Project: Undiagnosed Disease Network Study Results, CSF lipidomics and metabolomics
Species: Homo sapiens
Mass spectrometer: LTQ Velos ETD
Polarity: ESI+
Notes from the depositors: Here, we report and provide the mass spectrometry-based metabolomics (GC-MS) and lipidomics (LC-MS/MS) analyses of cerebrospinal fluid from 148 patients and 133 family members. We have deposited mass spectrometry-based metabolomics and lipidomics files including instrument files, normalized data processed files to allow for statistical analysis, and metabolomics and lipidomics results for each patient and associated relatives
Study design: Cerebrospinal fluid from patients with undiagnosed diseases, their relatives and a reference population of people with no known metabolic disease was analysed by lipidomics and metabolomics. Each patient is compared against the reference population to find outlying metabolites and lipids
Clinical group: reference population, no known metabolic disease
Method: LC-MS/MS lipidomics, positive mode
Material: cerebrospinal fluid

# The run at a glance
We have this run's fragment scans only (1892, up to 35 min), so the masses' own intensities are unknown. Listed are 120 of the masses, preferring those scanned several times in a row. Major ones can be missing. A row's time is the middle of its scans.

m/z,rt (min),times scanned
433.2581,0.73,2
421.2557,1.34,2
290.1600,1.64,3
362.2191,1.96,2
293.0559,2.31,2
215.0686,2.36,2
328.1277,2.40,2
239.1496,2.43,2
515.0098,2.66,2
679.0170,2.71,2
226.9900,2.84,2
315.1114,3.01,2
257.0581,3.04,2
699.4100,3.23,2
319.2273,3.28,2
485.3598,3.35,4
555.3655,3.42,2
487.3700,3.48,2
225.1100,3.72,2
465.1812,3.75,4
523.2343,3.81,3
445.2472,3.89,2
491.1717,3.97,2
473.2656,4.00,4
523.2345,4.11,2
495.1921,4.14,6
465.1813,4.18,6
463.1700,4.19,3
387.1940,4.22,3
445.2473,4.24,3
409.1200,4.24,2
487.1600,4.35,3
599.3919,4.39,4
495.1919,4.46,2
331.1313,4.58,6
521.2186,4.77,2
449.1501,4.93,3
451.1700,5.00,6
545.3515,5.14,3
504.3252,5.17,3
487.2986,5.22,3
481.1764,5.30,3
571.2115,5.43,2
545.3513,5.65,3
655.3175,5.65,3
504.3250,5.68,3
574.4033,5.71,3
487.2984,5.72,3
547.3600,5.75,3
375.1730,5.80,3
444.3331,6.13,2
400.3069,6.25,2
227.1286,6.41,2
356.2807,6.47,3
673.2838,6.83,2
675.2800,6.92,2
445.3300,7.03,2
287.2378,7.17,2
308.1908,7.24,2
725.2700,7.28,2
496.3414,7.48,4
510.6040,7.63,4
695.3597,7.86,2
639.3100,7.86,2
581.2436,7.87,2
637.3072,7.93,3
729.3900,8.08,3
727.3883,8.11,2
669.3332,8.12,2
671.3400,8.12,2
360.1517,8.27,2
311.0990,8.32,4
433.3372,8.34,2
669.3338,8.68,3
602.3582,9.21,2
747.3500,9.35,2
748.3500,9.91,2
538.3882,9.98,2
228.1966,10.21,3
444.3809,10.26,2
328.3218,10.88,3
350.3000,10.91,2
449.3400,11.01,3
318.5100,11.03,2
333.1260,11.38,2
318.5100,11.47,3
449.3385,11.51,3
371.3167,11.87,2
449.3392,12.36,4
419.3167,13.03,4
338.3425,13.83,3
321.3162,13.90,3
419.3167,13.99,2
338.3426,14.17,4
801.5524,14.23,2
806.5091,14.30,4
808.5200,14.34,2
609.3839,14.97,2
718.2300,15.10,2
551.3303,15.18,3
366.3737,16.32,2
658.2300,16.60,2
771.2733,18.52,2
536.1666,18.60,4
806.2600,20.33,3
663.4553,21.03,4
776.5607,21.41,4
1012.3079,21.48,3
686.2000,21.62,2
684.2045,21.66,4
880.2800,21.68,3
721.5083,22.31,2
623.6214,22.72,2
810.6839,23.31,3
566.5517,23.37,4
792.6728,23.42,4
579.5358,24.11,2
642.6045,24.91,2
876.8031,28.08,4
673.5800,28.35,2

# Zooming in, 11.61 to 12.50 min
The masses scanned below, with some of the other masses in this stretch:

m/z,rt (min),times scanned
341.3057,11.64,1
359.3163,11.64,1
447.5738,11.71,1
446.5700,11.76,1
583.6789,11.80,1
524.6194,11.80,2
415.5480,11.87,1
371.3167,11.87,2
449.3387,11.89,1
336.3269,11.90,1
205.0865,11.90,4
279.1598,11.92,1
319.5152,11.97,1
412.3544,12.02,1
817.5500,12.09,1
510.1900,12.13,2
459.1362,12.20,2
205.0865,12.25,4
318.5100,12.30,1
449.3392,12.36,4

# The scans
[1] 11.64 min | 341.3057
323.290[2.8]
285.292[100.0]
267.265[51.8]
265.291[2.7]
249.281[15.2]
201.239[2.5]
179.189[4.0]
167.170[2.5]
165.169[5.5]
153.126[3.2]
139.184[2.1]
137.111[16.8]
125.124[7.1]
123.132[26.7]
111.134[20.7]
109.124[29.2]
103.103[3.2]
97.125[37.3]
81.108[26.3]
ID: Tentative composition C21H41O3+. A better scan would help confirm this.

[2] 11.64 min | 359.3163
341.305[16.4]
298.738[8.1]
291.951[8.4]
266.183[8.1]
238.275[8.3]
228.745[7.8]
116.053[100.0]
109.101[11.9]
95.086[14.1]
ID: The ion is C21H43O4+. A better scan would help confirm this.

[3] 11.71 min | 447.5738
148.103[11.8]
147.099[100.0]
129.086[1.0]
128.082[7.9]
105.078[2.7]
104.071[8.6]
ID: Fragments with one fitting formula: 128.082 C5H10N3O+, 104.071 C4H10NO2+.

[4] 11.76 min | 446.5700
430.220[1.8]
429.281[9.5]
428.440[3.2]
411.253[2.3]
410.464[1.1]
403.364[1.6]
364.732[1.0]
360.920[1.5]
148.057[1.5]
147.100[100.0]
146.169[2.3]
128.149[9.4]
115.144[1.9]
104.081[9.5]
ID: Likely siloxane background ion. A better scan would help confirm this.

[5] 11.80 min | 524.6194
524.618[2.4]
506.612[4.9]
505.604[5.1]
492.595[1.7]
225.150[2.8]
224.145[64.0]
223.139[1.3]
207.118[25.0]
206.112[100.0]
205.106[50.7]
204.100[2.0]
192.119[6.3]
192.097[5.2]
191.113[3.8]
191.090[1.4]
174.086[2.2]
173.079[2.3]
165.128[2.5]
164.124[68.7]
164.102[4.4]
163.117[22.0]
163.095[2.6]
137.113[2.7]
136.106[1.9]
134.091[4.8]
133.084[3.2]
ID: Likely inorganic or metal-containing ion. A better scan would help confirm this.

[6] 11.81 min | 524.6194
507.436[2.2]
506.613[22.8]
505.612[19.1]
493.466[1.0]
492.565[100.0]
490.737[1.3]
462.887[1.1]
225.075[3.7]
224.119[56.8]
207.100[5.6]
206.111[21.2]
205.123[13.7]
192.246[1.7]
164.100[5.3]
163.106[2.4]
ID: Likely inorganic or metal-containing ion. A better scan would help confirm this.

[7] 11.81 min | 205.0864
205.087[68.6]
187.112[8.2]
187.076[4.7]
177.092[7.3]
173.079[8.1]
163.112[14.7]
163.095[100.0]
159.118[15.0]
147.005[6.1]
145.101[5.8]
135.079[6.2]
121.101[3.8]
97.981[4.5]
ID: The ion is C12H13O3+. A better scan would help confirm this.

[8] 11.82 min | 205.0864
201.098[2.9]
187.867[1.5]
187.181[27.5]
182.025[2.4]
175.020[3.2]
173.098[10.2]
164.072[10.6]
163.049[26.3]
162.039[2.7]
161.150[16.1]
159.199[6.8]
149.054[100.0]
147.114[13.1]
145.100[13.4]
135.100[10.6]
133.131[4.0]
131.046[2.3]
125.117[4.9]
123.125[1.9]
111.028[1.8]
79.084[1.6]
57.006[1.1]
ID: The ion is C12H13O3+. May be an in-source fragment. Much of the strong signal is not assigned to this ion.

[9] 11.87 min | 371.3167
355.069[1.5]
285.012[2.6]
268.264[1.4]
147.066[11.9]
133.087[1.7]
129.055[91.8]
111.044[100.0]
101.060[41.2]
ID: Likely Di(2-ethylhexyl) adipate, CCCCC(CC)COC(=O)CCCCC(=O)OCC(CC)CCCC (C22H42O4, [M+H]+).
Candidates for C22H42O4 [M+H]+, with the chance of each: 0.76 Di(2-ethylhexyl) adipate, CCCCC(CC)COC(=O)CCCCC(=O)OCC(CC)CCCC; 0.07 Dioctyl adipate, CCCCCCCCOC(=O)CCCCC(=O)OCCCCCCCC; 0.17 not listed
Peak formulas, by exact mass: 101.060 C5H9O2+; 111.044 C6H7O2+; 129.055 C6H9O3+; 147.066 C6H11O4+

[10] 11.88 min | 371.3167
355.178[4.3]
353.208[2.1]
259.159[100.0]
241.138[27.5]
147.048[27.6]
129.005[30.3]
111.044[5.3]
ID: The ion is C22H43O4+. A better scan would help confirm this. Much of the strong signal is not assigned to this ion.

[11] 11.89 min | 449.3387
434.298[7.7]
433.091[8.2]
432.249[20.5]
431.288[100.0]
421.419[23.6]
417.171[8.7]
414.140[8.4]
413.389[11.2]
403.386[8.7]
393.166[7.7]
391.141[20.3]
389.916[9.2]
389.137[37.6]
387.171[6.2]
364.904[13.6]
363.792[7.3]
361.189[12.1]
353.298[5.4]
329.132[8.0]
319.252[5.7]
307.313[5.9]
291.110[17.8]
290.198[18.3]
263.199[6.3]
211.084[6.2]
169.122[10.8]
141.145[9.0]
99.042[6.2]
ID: Tentative composition C26H45N2O4+. A better scan would help confirm this.

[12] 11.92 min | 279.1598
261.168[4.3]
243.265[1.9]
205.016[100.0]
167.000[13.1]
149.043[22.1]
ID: Tentative composition C16H23O4+. Much of the strong signal is not assigned to this ion.

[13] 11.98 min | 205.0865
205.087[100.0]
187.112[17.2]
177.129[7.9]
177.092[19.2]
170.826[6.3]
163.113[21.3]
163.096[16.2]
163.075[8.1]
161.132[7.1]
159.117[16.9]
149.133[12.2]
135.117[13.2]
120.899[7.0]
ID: The ion is C12H13O3+. A better scan would help confirm this.

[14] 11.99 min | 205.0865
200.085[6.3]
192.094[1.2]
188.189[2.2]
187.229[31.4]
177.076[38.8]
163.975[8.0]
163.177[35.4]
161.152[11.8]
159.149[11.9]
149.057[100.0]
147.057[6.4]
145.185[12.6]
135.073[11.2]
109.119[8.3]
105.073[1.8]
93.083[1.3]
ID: The ion is C12H13O3+. A better scan would help confirm this. Much of the strong signal is not assigned to this ion.

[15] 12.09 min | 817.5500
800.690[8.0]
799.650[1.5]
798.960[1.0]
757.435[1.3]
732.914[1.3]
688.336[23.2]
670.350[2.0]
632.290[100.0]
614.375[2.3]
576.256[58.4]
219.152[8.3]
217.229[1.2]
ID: Tentative composition C48H73N4O7+. A better scan would help confirm this. Much of the strong signal is not assigned to this ion.

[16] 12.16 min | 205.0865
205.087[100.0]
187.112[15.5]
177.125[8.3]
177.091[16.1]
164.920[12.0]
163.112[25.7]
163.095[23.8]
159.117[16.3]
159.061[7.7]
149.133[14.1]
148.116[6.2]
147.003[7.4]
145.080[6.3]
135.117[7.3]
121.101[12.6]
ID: Tentative composition C12H13O3+. A better scan would help confirm this.

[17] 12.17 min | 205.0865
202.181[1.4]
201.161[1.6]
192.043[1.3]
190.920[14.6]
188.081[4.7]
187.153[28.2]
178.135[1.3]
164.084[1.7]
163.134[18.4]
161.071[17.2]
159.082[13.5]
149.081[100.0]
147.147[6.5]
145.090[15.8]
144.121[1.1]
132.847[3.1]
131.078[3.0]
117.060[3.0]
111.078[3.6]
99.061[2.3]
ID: Tentative composition C12H13O3+. A better scan would help confirm this. Much of the strong signal is not assigned to this ion.

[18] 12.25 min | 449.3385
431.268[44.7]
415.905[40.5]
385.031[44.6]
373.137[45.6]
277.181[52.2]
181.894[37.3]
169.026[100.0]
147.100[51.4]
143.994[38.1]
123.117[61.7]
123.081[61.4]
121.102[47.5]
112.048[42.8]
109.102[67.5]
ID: Tentative composition C26H45N2O4+. A better scan would help confirm this.

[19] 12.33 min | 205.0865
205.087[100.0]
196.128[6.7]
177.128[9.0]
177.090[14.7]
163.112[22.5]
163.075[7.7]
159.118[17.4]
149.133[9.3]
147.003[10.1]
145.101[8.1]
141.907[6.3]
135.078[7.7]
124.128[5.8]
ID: Tentative composition C12H13O3+. A better scan would help confirm this.

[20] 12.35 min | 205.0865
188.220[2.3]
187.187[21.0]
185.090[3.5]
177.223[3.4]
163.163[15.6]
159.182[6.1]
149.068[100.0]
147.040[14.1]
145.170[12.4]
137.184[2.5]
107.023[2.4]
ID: Tentative composition C12H13O3+. A better scan would help confirm this. Much of the strong signal is not assigned to this ion.

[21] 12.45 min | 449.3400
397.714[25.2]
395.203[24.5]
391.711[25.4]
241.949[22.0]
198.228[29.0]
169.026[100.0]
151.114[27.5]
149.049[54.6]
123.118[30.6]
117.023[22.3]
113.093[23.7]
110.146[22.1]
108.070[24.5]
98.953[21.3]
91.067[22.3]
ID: Tentative composition C26H45N2O4+. A better scan would help confirm this.

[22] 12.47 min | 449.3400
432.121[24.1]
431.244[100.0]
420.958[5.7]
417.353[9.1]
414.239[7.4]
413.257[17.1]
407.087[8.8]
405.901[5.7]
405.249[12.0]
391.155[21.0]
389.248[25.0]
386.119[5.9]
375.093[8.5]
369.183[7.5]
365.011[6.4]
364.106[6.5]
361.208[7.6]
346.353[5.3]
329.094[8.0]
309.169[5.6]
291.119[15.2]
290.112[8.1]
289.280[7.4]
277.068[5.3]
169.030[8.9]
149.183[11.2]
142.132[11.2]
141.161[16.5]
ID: Tentative composition C26H45N2O4+. A better scan would help confirm this. Much of the strong signal is not assigned to this ion.

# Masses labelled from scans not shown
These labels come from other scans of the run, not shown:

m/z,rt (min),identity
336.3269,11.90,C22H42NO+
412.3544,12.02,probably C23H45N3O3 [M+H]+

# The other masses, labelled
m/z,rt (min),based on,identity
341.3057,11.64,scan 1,tentatively C21H41O3+
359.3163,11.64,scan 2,probably C21H43O4+
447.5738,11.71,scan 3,unlabelled
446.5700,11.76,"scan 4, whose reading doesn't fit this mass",unlabelled
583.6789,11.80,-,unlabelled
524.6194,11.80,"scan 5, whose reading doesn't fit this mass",unlabelled
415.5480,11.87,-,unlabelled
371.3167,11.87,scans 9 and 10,"likely Di(2-ethylhexyl) adipate, C22H42O4 [M+H]+, usually a lab contaminant"
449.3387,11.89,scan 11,tentatively C26H45N2O4+
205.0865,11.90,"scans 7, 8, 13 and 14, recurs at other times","probably C12H13O3+ (perhaps background, or a peak's tail)"
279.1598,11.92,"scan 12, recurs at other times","tentatively C16H23O4+ (the spectrum may be mixed) (perhaps background, or a peak's tail)"
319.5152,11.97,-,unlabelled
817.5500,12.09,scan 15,tentatively C48H73N4O7+ (the spectrum may be mixed)
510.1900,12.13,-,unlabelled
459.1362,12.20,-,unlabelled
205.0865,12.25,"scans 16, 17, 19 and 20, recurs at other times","tentatively C12H13O3+ (perhaps background, or a peak's tail)"
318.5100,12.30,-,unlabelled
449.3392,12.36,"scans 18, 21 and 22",tentatively C26H45N2O4+